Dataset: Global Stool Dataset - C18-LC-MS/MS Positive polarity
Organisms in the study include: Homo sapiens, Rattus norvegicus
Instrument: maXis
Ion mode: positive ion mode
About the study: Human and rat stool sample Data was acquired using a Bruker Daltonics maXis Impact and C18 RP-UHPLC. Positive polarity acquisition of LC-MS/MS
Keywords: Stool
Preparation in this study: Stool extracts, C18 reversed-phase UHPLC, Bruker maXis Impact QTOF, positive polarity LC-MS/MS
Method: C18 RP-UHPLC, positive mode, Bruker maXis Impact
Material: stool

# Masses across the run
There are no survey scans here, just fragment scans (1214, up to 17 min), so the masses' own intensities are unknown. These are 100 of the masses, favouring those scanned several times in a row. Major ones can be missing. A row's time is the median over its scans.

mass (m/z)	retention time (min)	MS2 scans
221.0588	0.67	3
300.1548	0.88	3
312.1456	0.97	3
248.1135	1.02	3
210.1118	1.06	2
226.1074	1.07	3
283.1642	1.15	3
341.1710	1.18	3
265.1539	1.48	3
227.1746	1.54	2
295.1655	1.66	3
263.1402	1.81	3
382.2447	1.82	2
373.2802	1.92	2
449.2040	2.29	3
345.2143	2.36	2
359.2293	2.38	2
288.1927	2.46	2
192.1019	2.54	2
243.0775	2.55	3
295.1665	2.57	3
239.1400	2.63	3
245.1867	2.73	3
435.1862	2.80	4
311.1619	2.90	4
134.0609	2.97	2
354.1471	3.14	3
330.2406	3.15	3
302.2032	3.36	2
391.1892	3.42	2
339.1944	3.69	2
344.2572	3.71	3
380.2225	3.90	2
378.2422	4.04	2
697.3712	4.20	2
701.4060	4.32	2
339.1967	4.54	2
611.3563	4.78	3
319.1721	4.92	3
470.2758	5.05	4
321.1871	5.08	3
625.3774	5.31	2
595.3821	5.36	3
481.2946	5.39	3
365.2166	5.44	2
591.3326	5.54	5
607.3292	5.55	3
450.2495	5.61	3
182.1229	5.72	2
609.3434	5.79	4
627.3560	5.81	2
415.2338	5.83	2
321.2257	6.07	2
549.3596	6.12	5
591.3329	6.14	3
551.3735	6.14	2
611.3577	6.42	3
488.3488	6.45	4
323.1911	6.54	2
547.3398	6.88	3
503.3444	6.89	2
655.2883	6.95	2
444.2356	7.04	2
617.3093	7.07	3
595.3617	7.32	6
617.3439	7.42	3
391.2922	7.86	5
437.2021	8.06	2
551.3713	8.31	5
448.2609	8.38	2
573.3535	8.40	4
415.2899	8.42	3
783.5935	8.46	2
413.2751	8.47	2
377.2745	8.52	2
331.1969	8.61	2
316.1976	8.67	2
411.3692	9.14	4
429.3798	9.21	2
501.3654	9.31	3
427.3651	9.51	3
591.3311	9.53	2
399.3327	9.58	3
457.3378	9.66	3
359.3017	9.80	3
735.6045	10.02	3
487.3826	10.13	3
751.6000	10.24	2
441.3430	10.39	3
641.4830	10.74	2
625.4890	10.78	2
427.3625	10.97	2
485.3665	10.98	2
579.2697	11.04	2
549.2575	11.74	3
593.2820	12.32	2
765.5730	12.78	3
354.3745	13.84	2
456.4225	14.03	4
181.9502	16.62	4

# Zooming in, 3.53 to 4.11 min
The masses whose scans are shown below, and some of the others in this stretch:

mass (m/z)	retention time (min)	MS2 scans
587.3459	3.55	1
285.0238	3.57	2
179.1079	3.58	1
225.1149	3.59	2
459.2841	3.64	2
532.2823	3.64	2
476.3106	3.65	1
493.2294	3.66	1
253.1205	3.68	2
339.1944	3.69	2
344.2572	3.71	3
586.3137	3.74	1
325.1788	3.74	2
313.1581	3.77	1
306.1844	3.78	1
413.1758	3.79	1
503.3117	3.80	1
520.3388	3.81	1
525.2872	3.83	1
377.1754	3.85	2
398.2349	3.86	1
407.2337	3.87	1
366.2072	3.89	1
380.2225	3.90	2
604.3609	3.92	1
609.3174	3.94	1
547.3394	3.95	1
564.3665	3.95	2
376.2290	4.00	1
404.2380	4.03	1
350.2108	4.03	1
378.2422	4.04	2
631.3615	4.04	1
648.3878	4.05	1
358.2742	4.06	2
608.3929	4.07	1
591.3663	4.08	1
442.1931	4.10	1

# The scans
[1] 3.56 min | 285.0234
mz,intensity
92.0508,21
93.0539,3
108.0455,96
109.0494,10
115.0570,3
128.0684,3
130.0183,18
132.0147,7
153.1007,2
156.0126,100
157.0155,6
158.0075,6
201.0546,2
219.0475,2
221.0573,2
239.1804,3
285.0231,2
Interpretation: Likely Sulfachloropyridazine, Nc1ccc(S(=O)(=O)Nc2ccc(Cl)nn2)cc1 (C10H9ClN4O2S, [M+H]+).

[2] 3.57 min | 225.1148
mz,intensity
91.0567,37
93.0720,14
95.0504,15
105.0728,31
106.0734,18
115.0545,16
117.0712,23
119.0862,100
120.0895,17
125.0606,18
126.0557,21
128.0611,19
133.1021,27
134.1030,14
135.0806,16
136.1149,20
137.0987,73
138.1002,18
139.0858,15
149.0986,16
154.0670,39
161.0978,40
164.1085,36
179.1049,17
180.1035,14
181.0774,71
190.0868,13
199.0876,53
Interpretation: Losses from the precursor: CH2O2 + H2O to 161.0978, C5H8O4 to 93.0720. Fragments with one fitting formula: 133.1021 C10H13+, 125.0606 C7H9O2+, 119.0862 C9H11+.

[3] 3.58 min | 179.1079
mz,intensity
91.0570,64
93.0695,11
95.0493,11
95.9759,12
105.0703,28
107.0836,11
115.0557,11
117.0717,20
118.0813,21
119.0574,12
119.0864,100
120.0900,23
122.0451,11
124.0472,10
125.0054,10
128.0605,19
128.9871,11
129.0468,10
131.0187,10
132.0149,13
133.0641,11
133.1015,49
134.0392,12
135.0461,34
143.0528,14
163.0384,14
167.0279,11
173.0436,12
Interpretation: Ion formula probably C11H15O2+. Some main peaks are unassigned, so the spectrum may be mixed.

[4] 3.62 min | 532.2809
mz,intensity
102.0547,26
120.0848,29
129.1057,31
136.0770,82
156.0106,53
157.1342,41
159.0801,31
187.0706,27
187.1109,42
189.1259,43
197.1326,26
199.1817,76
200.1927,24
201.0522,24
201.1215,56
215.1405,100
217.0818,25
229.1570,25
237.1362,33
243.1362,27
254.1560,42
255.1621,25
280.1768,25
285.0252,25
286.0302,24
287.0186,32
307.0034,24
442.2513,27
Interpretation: Fragments with one fitting formula: 157.1342 C8H17N2O+, 102.0547 C4H8NO2+.

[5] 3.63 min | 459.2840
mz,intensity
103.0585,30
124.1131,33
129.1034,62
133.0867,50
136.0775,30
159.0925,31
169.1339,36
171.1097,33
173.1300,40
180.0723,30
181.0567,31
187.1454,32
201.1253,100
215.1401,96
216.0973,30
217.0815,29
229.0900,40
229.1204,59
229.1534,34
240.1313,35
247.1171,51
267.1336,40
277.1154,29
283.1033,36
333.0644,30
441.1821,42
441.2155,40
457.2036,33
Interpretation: Ion formula probably C26H39N2O5+. This ion alone may not settle the call. (p = 0.52).
Peaks: 124.1131 C8H14N+; 159.0925 C10H11N2+; 169.1339 C9H17N2O+; 201.1253 C14H17O+; 215.1401 C10H19N2O3+; 217.0815 C8H13N2O5+; 229.1204 C15H17O2+; 229.1534 C11H21N2O3+; 267.1336 C13H19N2O4+; 277.1154 C14H17N2O4+

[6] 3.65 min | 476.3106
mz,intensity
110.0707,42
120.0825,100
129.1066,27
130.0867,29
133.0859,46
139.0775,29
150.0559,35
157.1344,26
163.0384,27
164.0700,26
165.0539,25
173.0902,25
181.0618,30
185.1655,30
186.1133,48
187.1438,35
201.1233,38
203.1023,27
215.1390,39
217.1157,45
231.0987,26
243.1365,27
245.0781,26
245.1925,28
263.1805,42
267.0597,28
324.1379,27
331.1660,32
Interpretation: Ion formula probably C20H46NO11+. This scan alone may not settle the call. Some main peaks are unassigned, so the spectrum may be mixed.

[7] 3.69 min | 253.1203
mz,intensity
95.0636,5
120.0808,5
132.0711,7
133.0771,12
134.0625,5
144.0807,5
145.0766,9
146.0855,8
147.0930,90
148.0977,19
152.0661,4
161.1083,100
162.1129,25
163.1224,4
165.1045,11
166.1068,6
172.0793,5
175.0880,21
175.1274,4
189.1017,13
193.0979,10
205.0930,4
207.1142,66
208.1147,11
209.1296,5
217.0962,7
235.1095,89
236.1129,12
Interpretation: Ion formula probably C12H17N2O4+. This ion alone may not settle the call.

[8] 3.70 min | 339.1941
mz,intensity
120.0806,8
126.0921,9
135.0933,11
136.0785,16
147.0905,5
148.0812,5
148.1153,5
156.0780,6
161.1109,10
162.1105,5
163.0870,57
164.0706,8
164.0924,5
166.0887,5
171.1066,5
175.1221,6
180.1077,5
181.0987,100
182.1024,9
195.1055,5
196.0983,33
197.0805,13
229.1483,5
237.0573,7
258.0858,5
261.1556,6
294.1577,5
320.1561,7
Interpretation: Fragments with one fitting formula: 126.0921 C7H12NO+, 120.0806 C8H10N+.

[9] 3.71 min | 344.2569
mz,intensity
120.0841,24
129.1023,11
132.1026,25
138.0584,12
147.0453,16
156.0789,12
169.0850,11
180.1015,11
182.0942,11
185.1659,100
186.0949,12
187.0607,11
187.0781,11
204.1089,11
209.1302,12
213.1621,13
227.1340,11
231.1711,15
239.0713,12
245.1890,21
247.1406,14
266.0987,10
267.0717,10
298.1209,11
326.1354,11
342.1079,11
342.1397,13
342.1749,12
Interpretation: Ion formula probably C17H34N3O4+. This scan alone may not settle the call. (p = 0.83).
Chance of each structure for C17H33N3O4 [M+H]+: Val-Ile-Ile, CCC(C)C(NC(=O)C(NC(=O)C(N)C(C)C)C(C)CC)C(=O)O, p=0.14; Val-Ile-Leu, CCC(C)C(NC(=O)C(N)C(C)C)C(=O)NC(CC(C)C)C(=O)O, p=0.09; Val-Leu-Ile, CCC(C)C(NC(=O)C(CC(C)C)NC(=O)C(N)C(C)C)C(=O)O, p=0.04; Ile-Val-Leu, CCC(C)C(N)C(=O)NC(C(=O)NC(CC(C)C)C(=O)O)C(C)C, p=0.04; Leu-Val-Ile, CCC(C)C(NC(=O)C(NC(=O)C(N)CC(C)C)C(C)C)C(=O)O, p=0.03; something else, p=0.66
Peaks: 129.1023 C6H13N2O+; 132.1026 C6H14NO2+; 169.0850 C9H13O3+; 180.1015 C10H14NO2+; 185.1659 C10H21N2O+; 213.1621 C16H21+; 231.1711 C11H23N2O3+

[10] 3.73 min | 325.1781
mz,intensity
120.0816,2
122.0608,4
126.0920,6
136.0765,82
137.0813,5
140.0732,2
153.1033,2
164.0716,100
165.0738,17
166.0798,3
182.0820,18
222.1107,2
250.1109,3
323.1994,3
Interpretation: Fragments with one fitting formula: 136.0765 C8H10NO+, 126.0920 C7H12NO+.

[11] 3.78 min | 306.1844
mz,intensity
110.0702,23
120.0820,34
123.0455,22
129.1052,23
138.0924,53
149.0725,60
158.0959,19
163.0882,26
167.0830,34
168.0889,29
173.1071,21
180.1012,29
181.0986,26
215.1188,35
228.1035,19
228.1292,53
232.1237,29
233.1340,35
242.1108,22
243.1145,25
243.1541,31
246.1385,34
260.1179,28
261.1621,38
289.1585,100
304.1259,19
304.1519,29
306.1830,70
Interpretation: Losses from the precursor: NH3 to 289.1585, CH3NO to 261.1621. Fragments with one fitting formula: 158.0959 C11H12N+.

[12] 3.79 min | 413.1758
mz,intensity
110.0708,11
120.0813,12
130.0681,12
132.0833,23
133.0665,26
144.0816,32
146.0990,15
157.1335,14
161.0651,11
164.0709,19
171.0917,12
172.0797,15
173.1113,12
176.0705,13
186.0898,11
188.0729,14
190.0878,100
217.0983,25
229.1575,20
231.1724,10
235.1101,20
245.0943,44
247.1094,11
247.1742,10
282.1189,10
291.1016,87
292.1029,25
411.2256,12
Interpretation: Fragments with one fitting formula: 144.0816 C10H10N+, 120.0813 C8H10N+.

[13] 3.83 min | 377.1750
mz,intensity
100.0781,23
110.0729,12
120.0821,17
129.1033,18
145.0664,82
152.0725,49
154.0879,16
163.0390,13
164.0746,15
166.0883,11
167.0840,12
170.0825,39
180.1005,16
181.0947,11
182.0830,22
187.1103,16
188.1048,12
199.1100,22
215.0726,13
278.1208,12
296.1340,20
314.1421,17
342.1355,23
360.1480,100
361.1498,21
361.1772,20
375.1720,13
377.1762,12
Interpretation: Losses from the precursor: NH3 to 360.1480, H2O + NH3 to 342.1355.

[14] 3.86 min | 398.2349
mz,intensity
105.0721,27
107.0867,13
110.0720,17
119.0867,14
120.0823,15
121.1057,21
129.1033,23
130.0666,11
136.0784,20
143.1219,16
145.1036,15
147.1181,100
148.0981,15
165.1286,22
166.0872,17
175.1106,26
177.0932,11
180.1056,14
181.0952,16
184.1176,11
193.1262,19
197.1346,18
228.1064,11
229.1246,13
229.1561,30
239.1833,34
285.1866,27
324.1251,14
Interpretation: Ion formula probably C24H32NO4+. This scan alone may not settle the call. Some main peaks are unassigned, so the spectrum may be mixed.

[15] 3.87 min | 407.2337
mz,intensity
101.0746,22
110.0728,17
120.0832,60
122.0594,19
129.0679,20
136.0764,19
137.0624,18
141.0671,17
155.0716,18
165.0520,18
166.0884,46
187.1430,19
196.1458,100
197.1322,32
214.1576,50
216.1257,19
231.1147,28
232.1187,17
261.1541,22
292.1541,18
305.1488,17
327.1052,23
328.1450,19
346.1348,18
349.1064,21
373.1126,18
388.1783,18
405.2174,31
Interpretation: Fragments with one fitting formula: 136.0764 C8H10NO+.

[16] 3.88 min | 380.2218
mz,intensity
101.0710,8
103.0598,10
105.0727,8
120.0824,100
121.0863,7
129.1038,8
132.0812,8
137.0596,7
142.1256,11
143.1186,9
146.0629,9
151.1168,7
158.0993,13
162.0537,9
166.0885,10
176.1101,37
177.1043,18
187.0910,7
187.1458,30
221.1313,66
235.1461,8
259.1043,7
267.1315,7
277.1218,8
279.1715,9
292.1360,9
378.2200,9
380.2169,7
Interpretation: Ion formula probably C24H30NO3+. Some main peaks are unassigned, so the spectrum may be mixed.

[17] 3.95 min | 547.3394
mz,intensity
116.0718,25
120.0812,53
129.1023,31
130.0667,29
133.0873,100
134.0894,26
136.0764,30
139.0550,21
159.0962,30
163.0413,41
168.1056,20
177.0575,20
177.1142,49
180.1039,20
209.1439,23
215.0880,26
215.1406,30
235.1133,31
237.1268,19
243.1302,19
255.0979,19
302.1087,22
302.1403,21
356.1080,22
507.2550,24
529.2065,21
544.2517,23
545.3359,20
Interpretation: Fragments with one fitting formula: 136.0764 C8H10NO+, 120.0812 C8H10N+.

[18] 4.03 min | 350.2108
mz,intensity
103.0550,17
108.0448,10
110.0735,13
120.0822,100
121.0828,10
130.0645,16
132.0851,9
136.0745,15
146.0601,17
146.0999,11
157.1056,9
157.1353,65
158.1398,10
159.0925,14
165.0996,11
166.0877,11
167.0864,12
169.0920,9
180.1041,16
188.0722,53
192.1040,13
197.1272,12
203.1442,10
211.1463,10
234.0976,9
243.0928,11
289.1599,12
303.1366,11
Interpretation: Ion formula probably C23H28NO2+.

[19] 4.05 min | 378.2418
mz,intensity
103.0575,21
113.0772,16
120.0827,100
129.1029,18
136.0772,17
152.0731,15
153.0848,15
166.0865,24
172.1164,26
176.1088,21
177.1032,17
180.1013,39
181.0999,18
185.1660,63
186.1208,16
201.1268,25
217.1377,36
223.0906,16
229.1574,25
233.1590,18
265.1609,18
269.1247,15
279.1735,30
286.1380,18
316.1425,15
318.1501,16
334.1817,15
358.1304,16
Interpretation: Ion formula probably C20H32N3O4+. This scan alone may not settle the call. Some main peaks are unassigned, so the spectrum may be mixed.

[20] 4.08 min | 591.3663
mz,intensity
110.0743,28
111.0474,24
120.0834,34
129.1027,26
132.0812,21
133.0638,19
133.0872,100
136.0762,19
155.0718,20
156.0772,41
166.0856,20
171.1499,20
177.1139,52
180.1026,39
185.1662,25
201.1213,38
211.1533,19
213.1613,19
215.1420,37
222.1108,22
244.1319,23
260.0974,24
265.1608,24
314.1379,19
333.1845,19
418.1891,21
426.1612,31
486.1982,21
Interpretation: Fragments with one fitting formula: 171.1499 C9H19N2O+, 136.0762 C8H10NO+, 132.0812 C9H10N+, 129.1027 C6H13N2O+.

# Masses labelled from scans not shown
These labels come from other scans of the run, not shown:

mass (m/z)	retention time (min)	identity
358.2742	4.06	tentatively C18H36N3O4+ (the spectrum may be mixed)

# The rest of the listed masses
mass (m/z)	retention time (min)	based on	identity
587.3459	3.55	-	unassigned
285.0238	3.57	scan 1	likely Sulfachloropyridazine, C10H9ClN4O2S [M+H]+, often an added standard
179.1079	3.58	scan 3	tentatively C11H15O2+ (the spectrum may be mixed)
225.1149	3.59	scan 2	unassigned
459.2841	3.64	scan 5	tentatively C26H39N2O5+
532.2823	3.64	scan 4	unassigned
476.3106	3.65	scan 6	tentatively C20H46NO11+ (the spectrum may be mixed), in a PEG-type series, so probably a contaminant
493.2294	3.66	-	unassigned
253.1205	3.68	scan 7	tentatively C12H17N2O4+
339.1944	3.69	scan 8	unassigned
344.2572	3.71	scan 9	tentatively C17H34N3O4+
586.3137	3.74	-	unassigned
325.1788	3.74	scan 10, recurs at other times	unassigned (perhaps background, or a peak's tail)
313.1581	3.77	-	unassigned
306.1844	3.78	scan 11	unassigned
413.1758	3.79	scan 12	unassigned
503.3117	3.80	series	probably an ethoxylated polymer, one of a series with steps of C2H4O
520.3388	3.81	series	probably an ethoxylated polymer, one of a series with steps of C2H4O
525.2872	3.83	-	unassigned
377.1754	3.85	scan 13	unassigned
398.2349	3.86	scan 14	tentatively C24H32NO4+ (the spectrum may be mixed)
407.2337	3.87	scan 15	unassigned
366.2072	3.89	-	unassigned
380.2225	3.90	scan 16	tentatively C24H30NO3+ (the spectrum may be mixed)
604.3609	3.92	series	probably an ethoxylated polymer, one of a series with steps of C2H4O
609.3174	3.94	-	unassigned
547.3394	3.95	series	probably an ethoxylated polymer, one of a series with steps of C2H4O
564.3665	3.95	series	probably an ethoxylated polymer, one of a series with steps of C2H4O
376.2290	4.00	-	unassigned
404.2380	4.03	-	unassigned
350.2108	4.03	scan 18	tentatively C23H28NO2+
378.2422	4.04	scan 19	tentatively C20H32N3O4+ (the spectrum may be mixed)
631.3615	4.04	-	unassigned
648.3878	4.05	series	probably an ethoxylated polymer, one of a series with steps of C2H4O
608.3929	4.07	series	probably an ethoxylated polymer, one of a series with steps of C2H4O
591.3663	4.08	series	probably an ethoxylated polymer, one of a series with steps of C2H4O
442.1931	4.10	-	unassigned